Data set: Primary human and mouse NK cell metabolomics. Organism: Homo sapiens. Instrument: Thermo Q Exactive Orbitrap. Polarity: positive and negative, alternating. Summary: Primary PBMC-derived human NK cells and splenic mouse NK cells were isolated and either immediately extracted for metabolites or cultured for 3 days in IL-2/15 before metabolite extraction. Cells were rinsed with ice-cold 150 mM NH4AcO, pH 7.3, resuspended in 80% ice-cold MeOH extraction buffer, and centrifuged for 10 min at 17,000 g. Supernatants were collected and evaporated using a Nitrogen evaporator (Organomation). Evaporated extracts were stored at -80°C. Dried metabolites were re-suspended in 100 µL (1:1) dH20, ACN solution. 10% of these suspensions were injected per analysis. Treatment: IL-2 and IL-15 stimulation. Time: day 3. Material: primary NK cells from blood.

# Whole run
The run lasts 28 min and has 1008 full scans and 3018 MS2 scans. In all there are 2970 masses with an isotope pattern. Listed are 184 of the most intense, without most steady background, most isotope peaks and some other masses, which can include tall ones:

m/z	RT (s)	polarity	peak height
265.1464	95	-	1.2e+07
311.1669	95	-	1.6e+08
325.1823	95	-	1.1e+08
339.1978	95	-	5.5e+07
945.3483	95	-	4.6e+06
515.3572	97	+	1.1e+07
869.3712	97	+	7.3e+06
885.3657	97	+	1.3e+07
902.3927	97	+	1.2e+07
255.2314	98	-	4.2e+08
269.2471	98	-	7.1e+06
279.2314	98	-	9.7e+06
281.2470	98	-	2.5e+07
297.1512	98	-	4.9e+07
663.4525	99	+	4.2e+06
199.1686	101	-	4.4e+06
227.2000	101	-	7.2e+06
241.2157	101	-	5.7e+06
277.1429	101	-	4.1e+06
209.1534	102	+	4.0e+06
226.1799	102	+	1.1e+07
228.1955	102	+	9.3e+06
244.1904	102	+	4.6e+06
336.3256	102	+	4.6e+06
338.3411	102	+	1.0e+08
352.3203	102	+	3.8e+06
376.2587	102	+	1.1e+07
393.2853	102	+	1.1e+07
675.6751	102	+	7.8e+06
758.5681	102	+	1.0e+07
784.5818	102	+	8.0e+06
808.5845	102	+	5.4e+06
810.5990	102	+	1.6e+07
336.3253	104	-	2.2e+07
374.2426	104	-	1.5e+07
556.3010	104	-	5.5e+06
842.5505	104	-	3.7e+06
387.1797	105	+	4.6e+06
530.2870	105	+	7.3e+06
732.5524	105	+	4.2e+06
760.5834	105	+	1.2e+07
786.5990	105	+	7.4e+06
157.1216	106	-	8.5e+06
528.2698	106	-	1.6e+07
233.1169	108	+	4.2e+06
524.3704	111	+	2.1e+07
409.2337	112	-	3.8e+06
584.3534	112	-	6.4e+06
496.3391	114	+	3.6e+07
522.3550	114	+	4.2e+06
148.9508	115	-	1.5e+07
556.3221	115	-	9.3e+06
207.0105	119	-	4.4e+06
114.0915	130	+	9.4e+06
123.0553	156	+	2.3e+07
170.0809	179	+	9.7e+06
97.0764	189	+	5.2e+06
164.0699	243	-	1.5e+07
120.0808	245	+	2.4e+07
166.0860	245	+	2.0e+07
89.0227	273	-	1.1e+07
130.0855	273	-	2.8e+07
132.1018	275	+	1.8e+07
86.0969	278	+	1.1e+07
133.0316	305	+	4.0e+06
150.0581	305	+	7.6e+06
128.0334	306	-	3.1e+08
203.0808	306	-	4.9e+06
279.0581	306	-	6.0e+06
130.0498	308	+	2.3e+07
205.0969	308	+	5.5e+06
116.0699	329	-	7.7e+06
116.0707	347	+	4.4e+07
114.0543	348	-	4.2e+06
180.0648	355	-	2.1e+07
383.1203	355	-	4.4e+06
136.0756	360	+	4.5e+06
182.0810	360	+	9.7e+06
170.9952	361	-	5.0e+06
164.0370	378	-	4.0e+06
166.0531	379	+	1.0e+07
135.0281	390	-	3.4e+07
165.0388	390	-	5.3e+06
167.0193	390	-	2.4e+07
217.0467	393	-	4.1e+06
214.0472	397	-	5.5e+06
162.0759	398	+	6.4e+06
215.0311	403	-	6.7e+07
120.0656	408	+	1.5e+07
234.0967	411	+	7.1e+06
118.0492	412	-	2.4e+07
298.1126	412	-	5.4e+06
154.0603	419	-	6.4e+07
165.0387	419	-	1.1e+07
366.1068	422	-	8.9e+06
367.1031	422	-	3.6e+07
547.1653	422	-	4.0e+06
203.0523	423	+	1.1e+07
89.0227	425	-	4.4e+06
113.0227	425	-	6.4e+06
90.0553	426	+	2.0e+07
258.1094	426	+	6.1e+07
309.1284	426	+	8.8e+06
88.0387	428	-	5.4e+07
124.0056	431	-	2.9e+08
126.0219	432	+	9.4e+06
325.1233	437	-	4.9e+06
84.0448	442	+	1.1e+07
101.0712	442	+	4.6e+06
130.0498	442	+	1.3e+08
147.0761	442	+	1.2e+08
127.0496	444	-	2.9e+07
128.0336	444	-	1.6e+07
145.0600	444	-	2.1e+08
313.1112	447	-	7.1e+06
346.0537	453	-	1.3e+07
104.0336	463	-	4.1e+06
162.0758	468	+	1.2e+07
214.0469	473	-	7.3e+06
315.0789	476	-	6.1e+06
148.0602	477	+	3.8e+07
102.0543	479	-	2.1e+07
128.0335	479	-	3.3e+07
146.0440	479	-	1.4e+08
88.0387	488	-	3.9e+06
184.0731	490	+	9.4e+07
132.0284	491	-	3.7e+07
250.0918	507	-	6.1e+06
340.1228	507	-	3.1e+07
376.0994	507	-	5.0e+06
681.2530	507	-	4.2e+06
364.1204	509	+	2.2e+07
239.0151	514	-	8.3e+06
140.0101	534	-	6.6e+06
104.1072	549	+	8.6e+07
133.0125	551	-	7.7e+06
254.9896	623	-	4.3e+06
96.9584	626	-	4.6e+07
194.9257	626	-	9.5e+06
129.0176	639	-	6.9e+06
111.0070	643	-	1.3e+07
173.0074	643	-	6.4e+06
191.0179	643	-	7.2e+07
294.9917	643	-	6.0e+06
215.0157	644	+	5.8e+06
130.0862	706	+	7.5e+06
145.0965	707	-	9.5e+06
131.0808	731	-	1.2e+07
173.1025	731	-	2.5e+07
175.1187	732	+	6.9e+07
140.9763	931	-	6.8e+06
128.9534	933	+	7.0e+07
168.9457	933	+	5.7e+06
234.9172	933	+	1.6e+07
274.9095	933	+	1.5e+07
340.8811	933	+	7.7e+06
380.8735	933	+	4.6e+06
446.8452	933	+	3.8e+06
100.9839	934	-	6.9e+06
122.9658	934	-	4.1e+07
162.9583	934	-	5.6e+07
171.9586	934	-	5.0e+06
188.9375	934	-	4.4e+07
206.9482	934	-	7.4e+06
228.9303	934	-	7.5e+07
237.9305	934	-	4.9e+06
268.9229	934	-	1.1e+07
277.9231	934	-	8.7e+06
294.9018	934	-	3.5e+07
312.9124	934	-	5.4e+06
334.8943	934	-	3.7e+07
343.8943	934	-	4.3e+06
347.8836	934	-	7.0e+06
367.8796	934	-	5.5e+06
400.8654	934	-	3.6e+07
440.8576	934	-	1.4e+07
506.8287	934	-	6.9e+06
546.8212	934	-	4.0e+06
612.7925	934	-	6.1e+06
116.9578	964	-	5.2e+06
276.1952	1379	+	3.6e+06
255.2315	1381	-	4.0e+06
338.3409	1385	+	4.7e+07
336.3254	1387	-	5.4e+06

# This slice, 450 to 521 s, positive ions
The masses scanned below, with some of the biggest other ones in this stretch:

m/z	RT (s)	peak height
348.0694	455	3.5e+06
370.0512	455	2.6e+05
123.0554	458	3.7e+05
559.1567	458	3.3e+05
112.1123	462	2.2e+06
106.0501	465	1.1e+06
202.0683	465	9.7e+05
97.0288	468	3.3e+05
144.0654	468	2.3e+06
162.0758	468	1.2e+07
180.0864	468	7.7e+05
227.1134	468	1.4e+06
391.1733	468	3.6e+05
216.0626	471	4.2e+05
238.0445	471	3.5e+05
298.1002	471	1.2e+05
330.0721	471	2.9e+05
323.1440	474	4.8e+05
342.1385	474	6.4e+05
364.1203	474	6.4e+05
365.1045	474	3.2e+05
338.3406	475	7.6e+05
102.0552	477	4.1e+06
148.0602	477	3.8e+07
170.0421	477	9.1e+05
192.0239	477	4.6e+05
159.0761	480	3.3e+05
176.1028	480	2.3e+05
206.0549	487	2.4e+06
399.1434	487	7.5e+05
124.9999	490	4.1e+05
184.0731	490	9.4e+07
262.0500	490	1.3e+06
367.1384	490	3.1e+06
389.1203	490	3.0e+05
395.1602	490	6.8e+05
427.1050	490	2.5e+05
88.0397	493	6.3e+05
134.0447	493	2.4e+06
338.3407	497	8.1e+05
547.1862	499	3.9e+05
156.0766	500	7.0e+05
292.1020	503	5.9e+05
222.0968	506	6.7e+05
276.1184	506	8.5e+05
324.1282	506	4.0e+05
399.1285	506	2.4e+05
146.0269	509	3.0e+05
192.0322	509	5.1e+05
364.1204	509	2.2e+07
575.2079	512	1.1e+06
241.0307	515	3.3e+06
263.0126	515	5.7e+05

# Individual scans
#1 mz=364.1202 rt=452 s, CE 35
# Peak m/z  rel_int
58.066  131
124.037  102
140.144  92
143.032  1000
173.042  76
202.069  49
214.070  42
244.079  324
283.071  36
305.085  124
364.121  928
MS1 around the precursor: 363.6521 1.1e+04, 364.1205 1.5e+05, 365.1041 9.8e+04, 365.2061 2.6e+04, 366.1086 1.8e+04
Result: Fragment formulas: 305.085 C10H18NaO9+, 244.079 C8H15NNaO6+, 143.032 C4H8NaO4+, 58.066 C3H8N+. C12H23NNaO10+; most likely C12H23NO10 as [M+Na]+. No structure assigned. Confidence 0.96.

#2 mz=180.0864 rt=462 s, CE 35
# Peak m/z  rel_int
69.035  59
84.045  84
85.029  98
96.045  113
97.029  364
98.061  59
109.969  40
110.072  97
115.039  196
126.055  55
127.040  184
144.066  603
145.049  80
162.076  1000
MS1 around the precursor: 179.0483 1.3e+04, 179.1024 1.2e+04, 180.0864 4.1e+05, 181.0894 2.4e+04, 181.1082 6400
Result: [M+H]+ of C6H13NO5; probably Glucosamine, NC1C(O)OC(CO)C(O)C1O or a near isomer. Confidence 0.70. Class: Organooxygen compounds.
Chance of each structure for C6H13NO5 [M+H]+: Glucosamine, NC1C(O)OC(CO)C(O)C1O, p=46% | 3-amino-3-deoxy-glucopyranose, NC1C(O)C(O)OC(CO)C1O, p=17% | 2-amino-3,4,5,6-tetrahydroxyhexanal, NC(C=O)C(O)C(O)C(O)CO, p=7% | 1-amino-3,4,5,6-tetrahydroxyhexan-2-one, NCC(=O)C(O)C(O)C(O)CO, p=6% | not listed, p=24%

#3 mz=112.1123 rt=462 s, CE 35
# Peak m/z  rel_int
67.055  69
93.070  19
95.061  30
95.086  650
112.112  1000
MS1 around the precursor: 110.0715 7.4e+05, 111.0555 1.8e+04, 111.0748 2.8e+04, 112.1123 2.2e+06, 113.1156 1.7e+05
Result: Peaks explained: 95.086 C7H11+, 67.055 C5H7+. Ion formula C7H14N+; adduct and structure open. Confidence 1.00.

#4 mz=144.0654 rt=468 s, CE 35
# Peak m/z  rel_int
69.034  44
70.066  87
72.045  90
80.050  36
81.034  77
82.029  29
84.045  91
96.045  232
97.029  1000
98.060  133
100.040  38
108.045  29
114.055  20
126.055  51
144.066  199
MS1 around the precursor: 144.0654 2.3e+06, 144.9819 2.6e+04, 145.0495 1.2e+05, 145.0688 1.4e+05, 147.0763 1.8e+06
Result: Elutes with scan 2, and the two masses fit one molecule, C6H13NO5, as [M+H]+ there and [M+H-2H2O]+ here. That would make the ion C6H10NO3+.

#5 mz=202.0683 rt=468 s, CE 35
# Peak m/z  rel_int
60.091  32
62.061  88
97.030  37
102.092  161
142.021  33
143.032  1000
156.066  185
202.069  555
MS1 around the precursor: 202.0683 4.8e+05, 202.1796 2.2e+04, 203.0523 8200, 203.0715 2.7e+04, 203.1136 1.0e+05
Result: Appears at about the same time as scan 2, and the two masses fit one molecule, C6H13NO5, as [M+H]+ there and [M+Na]+ here. That would make the ion C6H13NNaO5+.
Chance of each structure for C6H13NO5 [M+Na]+: Glucosamine, NC1C(O)OC(CO)C(O)C1O, p=15% | 2-amino-6-(hydroxymethyl)oxane-3,4,5-triol, NC1OC(CO)C(O)C(O)C1O, p=4% | 2-amino-3,4,5,6-tetrahydroxyhexanal, NC(C=O)C(O)C(O)C(O)CO, p=3% | not listed, p=78%

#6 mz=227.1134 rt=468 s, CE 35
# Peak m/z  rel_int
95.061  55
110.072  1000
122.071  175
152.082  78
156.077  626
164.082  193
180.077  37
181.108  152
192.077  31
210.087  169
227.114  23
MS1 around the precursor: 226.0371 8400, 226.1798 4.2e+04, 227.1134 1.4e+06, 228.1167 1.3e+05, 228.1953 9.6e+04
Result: Characteristic ions: 110.072 histidine immonium. [M+H]+ of Carnosine (C9H14N4O3); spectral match. C(N)CC(=O)NC(Cc1cnc[nH]1)C(=O)O Stereochemistry is not determined.

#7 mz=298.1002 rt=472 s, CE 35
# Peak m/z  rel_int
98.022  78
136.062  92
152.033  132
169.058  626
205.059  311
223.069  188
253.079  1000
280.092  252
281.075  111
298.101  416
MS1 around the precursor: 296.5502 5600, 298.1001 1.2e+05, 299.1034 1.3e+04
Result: Assigned product ions: 280.092 C10H15N3NaO5+, 253.079 C9H14N2NaO5+, 223.069 C8H12N2NaO4+, 205.059 C8H10N2NaO3+, 169.058 C5H10N2NaO3+, 152.033 C5H7NNaO3+. [M+Na]+ of C10H17N3O6; a weak lead is Norophthalmic acid, CC(NC(=O)CCC(N)C(=O)O)C(=O)NCC(=O)O or something close to it. Confidence 0.51. Class: Carboxylic acids and derivatives.

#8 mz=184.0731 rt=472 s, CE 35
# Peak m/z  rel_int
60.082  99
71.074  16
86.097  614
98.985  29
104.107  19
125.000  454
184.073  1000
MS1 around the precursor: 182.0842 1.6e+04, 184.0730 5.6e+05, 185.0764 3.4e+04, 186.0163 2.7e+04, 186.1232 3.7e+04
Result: Peaks explained: 125.000 C2H6O4P+, 86.097 C5H12N+, 60.082 C3H10N+. Ion formula C5H15NO4P+; adduct and structure open. Confidence 1.00.

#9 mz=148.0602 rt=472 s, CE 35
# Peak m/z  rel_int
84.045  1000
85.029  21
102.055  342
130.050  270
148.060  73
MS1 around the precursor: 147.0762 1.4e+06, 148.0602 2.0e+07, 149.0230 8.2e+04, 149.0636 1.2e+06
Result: Peaks explained: 102.055 C4H8NO2+, 84.045 C4H6NO+. [M+H]+ of C5H9NO4; probably glutamic acid, NC(CCC(=O)O)C(=O)O or a near isomer. Confidence 0.75.
Chance of each structure for C5H9NO4 [M+H]+: glutamic acid, NC(CCC(=O)O)C(=O)O, p=47% | not listed, p=53%

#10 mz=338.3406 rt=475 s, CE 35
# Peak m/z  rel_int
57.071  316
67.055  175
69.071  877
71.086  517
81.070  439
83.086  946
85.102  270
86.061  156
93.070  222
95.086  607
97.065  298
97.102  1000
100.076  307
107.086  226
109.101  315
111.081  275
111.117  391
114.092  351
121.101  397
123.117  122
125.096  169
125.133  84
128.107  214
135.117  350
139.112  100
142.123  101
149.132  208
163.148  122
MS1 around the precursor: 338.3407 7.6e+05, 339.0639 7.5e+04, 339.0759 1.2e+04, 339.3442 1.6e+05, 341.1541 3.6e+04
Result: Peaks explained: 97.102 C7H13+, 83.086 C6H11+. C22H44NO+; most likely C22H43NO as [M+H]+. No structure assigned. Confidence 0.94. Class: Fatty Acyls.

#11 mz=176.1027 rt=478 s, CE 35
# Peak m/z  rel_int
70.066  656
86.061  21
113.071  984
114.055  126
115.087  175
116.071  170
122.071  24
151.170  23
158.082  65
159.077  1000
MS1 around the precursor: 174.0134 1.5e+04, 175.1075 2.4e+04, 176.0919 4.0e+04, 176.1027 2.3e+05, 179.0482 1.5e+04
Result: Putatively Citrulline (C6H13N3O3, [M+H]+): NC(=O)NCCCC(N)C(=O)O

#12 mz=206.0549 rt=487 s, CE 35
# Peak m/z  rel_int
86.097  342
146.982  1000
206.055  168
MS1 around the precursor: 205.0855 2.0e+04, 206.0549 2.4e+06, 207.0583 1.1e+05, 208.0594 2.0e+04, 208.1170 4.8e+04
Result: This mass peaks at the same time as that of scan 8, and together they fit one molecule, C5H14NO4P, as [M+H]+ there and [M+Na]+ here. Assigned product ions: 146.982 C2H5NaO4P+, 86.097 C5H12N+. Likely Phosphocholine, C[N+](C)(C)CCOP(=O)([O-])O (C5H14NO4P, [M+Na]+). Confidence 0.90.
Chance of each structure for C5H14NO4P [M+Na]+: Phosphocholine, C[N+](C)(C)CCOP(=O)([O-])O, p=90% | not listed, p=10%

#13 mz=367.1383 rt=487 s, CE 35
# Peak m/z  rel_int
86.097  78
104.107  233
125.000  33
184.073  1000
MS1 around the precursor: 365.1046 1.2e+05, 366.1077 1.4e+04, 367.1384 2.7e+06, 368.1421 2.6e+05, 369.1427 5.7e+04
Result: Appears at about the same time as scan 12, and the two masses fit one molecule, C5H14NO4P, as [M+Na]+ there and [2M+H]+ here. That would make the ion C10H29N2O8P2+.

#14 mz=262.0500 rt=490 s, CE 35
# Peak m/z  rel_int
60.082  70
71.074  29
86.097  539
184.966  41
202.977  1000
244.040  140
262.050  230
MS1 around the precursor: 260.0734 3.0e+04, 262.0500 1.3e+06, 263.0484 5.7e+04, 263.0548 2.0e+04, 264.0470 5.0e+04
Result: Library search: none. Ranked ion formulas (unconfirmed): C6H17NO6PS+, score 0.21; C8H12N3O5S+, score 0.17. Losses from the precursor: H2O to 244.040, C3H9N to 202.977. Small ions: 86.097 C5H12N+, 60.082 C3H10N+.

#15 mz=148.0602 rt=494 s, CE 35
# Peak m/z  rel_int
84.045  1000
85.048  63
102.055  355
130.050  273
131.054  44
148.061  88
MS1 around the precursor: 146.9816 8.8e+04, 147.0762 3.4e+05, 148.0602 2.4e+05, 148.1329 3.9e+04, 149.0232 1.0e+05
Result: Losses: H2O (water) to 130.050, CH2O2 (formic acid (or H2O + CO)) to 102.055. Neutral formula C5H9NO4 ([M+H]+); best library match glutamic acid, SMILES NC(CCC(=O)O)C(=O)O.

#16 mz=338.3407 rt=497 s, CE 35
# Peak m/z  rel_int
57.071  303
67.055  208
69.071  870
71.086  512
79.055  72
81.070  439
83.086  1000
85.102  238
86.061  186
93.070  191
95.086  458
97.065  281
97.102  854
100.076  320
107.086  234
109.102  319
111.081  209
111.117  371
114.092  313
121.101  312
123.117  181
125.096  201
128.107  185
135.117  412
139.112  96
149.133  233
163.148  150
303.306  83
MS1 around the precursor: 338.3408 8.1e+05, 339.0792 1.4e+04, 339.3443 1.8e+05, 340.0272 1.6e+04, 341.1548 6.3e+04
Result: Peaks explained: 97.102 C7H13+, 83.086 C6H11+, 69.071 C5H9+. C22H43NO, seen as [M+H]+: FA 22:1 amide.

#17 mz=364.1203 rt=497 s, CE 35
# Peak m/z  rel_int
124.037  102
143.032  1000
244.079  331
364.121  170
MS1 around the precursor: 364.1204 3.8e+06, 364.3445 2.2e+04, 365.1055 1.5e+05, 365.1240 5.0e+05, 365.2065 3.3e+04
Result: C12H23NNaO10+; most likely C12H23NO10 as [M+Na]+. No structure assigned. Confidence 0.99.

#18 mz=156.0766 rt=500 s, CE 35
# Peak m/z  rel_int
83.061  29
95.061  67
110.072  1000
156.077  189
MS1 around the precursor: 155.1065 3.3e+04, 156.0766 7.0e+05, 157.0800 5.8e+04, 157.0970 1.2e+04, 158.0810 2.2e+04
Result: The precursor loses CH2O2 (formic acid (or H2O + CO)) to 110.072. Diagnostic: 110.072 histidine immonium. Level 2: histidine | C6H9N3O2 | [M+H]+ | NC(Cc1c[nH]cn1)C(=O)O

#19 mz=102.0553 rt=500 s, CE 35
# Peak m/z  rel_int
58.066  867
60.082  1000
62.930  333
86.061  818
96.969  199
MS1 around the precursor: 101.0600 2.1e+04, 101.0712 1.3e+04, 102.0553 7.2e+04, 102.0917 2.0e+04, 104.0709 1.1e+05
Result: This mass peaks at the same time as that of scan 9, whose fragments include this mass, so it may be a piece formed before the scan. Without that clue: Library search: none. No confident formula. Losses from the precursor: CO2 to 58.066. Small ions: 86.061 C4H8NO+, 58.066 C3H8N+.

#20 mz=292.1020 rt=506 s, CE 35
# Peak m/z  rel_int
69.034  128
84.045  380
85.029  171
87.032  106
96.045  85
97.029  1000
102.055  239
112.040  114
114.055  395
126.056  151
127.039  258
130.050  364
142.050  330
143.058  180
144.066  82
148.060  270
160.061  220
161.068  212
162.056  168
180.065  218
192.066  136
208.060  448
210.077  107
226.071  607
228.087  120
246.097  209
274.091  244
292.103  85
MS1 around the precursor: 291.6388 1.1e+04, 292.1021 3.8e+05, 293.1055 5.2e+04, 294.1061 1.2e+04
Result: Fragments: 226.071 C10H12NO5+, 208.060 C10H10NO4+, 97.029 C5H5O2+. Ion formula C11H18NO8+; adduct and structure open. Confidence 1.00. Class: Carboxylic acids and derivatives.

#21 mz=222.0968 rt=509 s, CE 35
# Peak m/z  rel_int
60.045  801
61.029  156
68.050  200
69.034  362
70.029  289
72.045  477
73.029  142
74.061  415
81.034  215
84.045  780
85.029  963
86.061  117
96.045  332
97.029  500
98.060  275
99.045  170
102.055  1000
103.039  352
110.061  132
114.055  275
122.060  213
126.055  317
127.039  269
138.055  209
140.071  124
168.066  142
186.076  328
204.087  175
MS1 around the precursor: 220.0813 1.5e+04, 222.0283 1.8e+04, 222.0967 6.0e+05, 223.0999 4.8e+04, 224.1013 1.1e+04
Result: Fragments: 102.055 C4H8NO2+, 97.029 C5H5O2+, 85.029 C4H5O2+, 84.045 C4H6NO+, 72.045 C3H6NO+, 60.045 C2H6NO+. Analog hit: 2-amino-3,4,5,6-tetrahydroxyhexanal | NC(C=O)C(O)C(O)C(O)CO | [M+H]+ | delta +42.0106 | +C2H2O. Ion C8H16NO6+, neutral C8H15NO6. Treat the relationship as a lead only.

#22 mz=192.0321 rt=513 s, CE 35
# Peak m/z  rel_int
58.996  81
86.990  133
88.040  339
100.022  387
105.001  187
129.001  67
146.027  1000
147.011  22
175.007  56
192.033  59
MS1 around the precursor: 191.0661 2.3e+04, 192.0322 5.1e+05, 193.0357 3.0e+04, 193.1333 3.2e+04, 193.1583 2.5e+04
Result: Assigned ions: 146.027 C5H8NO2S+, 100.022 C4H6NS+, 88.040 C3H6NO2+. [M+H]+ of C6H9NO4S; best candidate, uncertain: 2-methyl-1,3-thiazolidine-2,4-dicarboxylic acid, CC1(C(=O)O)NC(C(=O)O)CS1. Confidence 0.50. Class: Carboxylic acids and derivatives.
Chance of each structure for C6H9NO4S [M+H]+: 2-methyl-1,3-thiazolidine-2,4-dicarboxylic acid, CC1(C(=O)O)NC(C(=O)O)CS1, p=50% | 2-(carboxymethyl)-1,3-thiazolidine-4-carboxylic acid, O=C(O)CC1NC(C(=O)O)CS1, p=8% | 2-methyl-1,3-thiazolidine-2,5-dicarboxylic acid, CC1(C(=O)O)NCC(C(=O)O)S1, p=5% | thiomorpholine-3,5-dicarboxylic acid, O=C(O)C1CSCC(C(=O)O)N1, p=4% | not listed, p=33%

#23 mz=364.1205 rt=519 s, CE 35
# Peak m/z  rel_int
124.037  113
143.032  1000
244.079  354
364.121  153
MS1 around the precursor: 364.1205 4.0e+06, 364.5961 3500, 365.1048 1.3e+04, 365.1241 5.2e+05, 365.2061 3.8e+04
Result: Peaks explained: 244.079 C8H15NNaO6+, 143.032 C4H8NaO4+. C12H23NNaO10+; most likely C12H23NO10 as [M+Na]+. No structure assigned. Confidence 0.99.

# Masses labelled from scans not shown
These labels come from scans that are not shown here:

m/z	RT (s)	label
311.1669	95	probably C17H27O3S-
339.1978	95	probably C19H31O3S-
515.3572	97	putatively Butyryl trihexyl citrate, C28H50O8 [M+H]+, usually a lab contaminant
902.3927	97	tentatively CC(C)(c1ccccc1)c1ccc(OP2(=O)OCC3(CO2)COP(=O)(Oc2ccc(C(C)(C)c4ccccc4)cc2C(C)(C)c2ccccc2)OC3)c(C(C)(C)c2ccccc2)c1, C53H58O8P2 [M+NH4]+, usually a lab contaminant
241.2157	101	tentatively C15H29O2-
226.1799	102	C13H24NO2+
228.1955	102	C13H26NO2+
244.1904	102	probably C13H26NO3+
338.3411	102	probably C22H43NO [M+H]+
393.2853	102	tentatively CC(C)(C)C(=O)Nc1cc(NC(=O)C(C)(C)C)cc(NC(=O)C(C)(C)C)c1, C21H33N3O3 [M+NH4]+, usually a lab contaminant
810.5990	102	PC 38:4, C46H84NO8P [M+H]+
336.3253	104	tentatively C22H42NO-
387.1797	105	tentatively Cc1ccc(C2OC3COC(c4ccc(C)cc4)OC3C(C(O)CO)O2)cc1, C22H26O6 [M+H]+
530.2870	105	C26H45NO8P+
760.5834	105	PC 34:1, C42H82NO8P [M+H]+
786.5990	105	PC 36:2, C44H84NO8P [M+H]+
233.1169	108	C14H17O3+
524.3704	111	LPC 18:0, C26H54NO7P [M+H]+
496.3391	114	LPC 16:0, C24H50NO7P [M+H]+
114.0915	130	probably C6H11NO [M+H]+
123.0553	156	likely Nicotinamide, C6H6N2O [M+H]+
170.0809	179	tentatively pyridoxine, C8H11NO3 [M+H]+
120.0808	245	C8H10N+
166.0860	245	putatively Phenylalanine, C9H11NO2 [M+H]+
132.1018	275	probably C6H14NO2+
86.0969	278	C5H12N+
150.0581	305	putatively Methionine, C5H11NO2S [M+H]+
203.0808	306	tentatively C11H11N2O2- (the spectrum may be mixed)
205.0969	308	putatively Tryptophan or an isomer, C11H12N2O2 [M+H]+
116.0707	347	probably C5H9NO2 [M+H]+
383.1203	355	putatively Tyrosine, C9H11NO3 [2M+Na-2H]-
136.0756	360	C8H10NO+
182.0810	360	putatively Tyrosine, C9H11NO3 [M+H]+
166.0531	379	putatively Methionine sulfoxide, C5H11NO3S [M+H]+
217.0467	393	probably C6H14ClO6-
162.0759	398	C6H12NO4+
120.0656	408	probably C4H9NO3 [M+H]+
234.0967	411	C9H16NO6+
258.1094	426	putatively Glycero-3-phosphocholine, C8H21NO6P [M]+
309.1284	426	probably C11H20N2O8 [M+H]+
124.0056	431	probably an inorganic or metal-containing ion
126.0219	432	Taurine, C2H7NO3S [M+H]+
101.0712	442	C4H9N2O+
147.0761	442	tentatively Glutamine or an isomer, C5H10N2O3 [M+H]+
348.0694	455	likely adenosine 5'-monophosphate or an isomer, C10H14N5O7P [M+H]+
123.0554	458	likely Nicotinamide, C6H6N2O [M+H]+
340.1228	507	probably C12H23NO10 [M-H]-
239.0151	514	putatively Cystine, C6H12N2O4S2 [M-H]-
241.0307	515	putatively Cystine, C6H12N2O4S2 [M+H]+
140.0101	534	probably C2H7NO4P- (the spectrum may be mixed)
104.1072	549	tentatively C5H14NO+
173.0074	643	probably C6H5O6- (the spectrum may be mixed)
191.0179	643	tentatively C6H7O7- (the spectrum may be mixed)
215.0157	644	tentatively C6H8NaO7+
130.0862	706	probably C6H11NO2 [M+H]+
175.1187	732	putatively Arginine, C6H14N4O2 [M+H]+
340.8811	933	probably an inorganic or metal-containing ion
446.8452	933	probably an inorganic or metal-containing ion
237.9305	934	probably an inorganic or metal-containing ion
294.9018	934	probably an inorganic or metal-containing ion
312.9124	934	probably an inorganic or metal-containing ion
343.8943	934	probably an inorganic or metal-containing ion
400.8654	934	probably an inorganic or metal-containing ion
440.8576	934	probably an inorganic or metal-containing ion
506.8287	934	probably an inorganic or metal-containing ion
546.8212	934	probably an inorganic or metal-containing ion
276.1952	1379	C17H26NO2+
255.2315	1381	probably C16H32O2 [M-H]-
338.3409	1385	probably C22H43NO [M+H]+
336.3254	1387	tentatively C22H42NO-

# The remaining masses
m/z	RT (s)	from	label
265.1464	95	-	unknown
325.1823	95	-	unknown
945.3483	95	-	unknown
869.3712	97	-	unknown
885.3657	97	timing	probably [M+H]+ of the molecule that gives 902.3927 (C53H58O8P2), usually a lab contaminant
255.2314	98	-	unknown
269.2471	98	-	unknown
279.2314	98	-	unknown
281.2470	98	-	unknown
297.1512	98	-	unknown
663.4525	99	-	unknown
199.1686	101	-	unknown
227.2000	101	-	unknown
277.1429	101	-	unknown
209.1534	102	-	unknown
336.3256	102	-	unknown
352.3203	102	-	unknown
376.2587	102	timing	probably [M+H]+ of the molecule that gives 393.2853 (C21H33N3O3), usually a lab contaminant
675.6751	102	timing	probably [2M+H]+ of the molecule that gives 338.3411 (C22H43NO)
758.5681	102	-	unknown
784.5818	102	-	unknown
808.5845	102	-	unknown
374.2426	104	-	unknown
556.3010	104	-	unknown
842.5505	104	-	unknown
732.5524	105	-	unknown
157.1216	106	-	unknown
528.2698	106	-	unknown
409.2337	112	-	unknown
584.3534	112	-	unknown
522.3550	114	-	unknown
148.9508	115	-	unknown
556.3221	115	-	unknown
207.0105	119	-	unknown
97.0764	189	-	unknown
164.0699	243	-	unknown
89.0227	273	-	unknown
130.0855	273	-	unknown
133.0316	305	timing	probably [M+H-NH3]+ of the molecule that gives 150.0581 (putatively Methionine)
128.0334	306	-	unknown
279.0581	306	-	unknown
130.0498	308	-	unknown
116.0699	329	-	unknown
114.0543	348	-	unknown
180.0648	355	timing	probably [M-H]- of the molecule that gives 383.1203 (putatively Tyrosine)
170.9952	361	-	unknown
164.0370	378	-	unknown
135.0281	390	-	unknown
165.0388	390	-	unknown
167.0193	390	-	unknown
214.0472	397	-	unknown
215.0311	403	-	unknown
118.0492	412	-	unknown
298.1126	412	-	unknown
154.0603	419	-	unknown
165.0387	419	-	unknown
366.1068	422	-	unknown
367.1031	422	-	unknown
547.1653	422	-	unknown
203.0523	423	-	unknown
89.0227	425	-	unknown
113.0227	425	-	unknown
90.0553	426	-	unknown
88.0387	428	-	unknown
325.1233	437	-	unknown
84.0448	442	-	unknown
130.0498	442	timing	probably [M+H-NH3]+ of the molecule that gives 147.0761 (tentatively Glutamine or an isomer)
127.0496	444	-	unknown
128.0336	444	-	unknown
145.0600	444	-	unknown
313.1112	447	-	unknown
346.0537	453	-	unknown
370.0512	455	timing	probably [M+Na]+ of the molecule that gives 348.0694 (likely adenosine 5'-monophosphate or an isomer)
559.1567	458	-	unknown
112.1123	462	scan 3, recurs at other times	C7H14N+ (perhaps background, or a peak's tail)
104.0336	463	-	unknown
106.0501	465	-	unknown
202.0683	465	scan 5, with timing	probably [M+Na]+ of the molecule that gives 180.0864 (likely Glucosamine or an isomer)
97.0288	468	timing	probably an in-source fragment of the molecule that gives 180.0864 (likely Glucosamine or an isomer)
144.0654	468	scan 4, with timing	probably [M+H-2H2O]+ of the molecule that gives 180.0864 (likely Glucosamine or an isomer)
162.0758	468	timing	probably [M+H-H2O]+ of the molecule that gives 180.0864 (likely Glucosamine or an isomer)
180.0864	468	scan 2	likely Glucosamine or an isomer, C6H13NO5 [M+H]+
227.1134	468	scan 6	putatively Carnosine, C9H14N4O3 [M+H]+
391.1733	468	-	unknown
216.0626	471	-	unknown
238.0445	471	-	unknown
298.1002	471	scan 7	tentatively Norophthalmic acid or an isomer, C10H17N3O6 [M+Na]+
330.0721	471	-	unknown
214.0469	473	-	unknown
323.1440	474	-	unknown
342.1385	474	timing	probably [M+H]+ of the molecule that gives 364.1203 (C12H23NO10)
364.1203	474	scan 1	probably C12H23NO10 [M+Na]+
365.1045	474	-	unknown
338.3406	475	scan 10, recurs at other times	probably C22H43NO [M+H]+ (perhaps background, or a peak's tail)
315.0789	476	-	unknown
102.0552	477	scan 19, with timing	probably an in-source fragment of the molecule that gives 148.0602 (likely glutamic acid or an isomer)
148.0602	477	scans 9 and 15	likely glutamic acid or an isomer, C5H9NO4 [M+H]+
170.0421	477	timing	probably [M+Na]+ of the molecule that gives 148.0602 (likely glutamic acid or an isomer)
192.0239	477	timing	probably [M+2Na-H]+ of the molecule that gives 148.0602 (likely glutamic acid or an isomer)
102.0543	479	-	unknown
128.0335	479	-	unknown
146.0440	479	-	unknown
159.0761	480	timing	probably [M+H-NH3]+ of the molecule that gives 176.1028 (putatively Citrulline)
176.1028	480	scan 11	putatively Citrulline, C6H13N3O3 [M+H]+
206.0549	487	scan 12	likely Phosphocholine, C5H14NO4P [M+Na]+
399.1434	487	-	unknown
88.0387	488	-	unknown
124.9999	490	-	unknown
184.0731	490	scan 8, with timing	probably [M+H]+ of the molecule that gives 206.0549 (likely Phosphocholine)
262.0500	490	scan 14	unknown
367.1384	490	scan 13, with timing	probably [2M+H]+ of the molecule that gives 206.0549 (likely Phosphocholine)
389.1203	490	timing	probably [2M+Na]+ of the molecule that gives 206.0549 (likely Phosphocholine)
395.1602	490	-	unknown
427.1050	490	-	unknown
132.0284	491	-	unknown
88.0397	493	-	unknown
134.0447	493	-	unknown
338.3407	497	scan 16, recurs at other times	putatively FA 22:1 amide, C22H43NO [M+H]+, usually a lab contaminant (perhaps background, or a peak's tail)
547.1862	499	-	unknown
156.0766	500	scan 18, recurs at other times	putatively histidine, C6H9N3O2 [M+H]+ (perhaps background, or a peak's tail)
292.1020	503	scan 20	C11H18NO8+
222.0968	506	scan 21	probably C8H15NO6 [M+H]+
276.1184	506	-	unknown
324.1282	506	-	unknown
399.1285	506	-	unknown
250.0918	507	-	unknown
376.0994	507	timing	probably [M+Cl]- of the molecule that gives 340.1228 (C12H23NO10)
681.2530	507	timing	probably [2M-H]- of the molecule that gives 340.1228 (C12H23NO10)
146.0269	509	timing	probably an in-source fragment of the molecule that gives 192.0322 (C6H9NO4S)
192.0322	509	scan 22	tentatively 2-methyl-1,3-thiazolidine-2,4-dicarboxylic acid, C6H9NO4S [M+H]+
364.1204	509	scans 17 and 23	probably C12H23NO10 [M+Na]+
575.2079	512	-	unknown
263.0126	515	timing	probably [M+Na]+ of the molecule that gives 241.0307 (putatively Cystine)
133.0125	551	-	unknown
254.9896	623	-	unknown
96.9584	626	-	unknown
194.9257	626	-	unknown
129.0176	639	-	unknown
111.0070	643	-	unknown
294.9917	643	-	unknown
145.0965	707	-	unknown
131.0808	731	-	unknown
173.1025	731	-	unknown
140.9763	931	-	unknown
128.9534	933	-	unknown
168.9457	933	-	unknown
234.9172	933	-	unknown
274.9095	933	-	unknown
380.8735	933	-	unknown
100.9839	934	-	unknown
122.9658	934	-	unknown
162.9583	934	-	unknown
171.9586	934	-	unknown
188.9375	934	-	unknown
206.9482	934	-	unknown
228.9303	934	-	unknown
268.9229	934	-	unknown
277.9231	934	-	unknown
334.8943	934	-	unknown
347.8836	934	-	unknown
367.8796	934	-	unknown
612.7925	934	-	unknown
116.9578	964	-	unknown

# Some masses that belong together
- At 97 s, 2 masses probably come from one molecule, tentatively CC(C)(c1ccccc1)c1ccc(OP2(=O)OCC3(CO2)COP(=O)(Oc2ccc(C(C)(C)c4ccccc4)cc2C(C)(C)c2ccccc2)OC3)c(C(C)(C)c2ccccc2)c1 (C53H58O8P2), usually a lab contaminant: 902.3927 [M+NH4]+ and 885.3657 [M+H]+.
- At 102 s, 2 masses probably come from one molecule, tentatively CC(C)(C)C(=O)Nc1cc(NC(=O)C(C)(C)C)cc(NC(=O)C(C)(C)C)c1 (C21H33N3O3), usually a lab contaminant: 393.2853 [M+NH4]+ and 376.2587 [M+H]+.
- At 102 s, 2 masses probably come from one molecule, C22H43NO: 338.3411 [M+H]+ and 675.6751 [2M+H]+.
- At 305 s, 2 masses probably come from one molecule, putatively Methionine (C5H11NO2S): 150.0581 [M+H]+ and 133.0316 [M+H-NH3]+.
- At 355 s, 2 masses probably come from one molecule, putatively Tyrosine (C9H11NO3): 383.1203 [2M+Na-2H]- and 180.0648 [M-H]-.
- At 442 s, 2 masses probably come from one molecule, tentatively Glutamine or an isomer (C5H10N2O3): 147.0761 [M+H]+ and 130.0498 [M+H-NH3]+.
- At 455 s, 2 masses probably come from one molecule, likely adenosine 5'-monophosphate or an isomer (C10H14N5O7P): 348.0694 [M+H]+ and 370.0512 [M+Na]+.
- At 468 s, 5 masses probably come from one molecule, likely Glucosamine or an isomer (C6H13NO5): 180.0864 [M+H]+, 202.0683 [M+Na]+, 162.0758 [M+H-H2O]+, 144.0654 [M+H-2H2O]+ and 97.0288 fragment.
- At 474 s, 2 masses probably come from one molecule, C12H23NO10: 364.1203 [M+Na]+ and 342.1385 [M+H]+.
- At 477 s, 4 masses probably come from one molecule, likely glutamic acid or an isomer (C5H9NO4): 148.0602 [M+H]+, 170.0421 [M+Na]+, 192.0239 [M+2Na-H]+ and 102.0552 fragment.
- At 480 s, 2 masses probably come from one molecule, putatively Citrulline (C6H13N3O3): 176.1028 [M+H]+ and 159.0761 [M+H-NH3]+.
- At 487 s, 4 masses probably come from one molecule, likely Phosphocholine (C5H14NO4P): 206.0549 [M+Na]+, 184.0731 [M+H]+, 367.1384 [2M+H]+ and 389.1203 [2M+Na]+.
- At 507 s, 3 masses probably come from one molecule, C12H23NO10: 340.1228 [M-H]-, 376.0994 [M+Cl]- and 681.2530 [2M-H]-.
- At 509 s, 2 masses probably come from one molecule, tentatively 2-methyl-1,3-thiazolidine-2,4-dicarboxylic acid (C6H9NO4S): 192.0322 [M+H]+ and 146.0269 fragment.
- At 515 s, 2 masses probably come from one molecule, putatively Cystine (C6H12N2O4S2): 241.0307 [M+H]+ and 263.0126 [M+Na]+.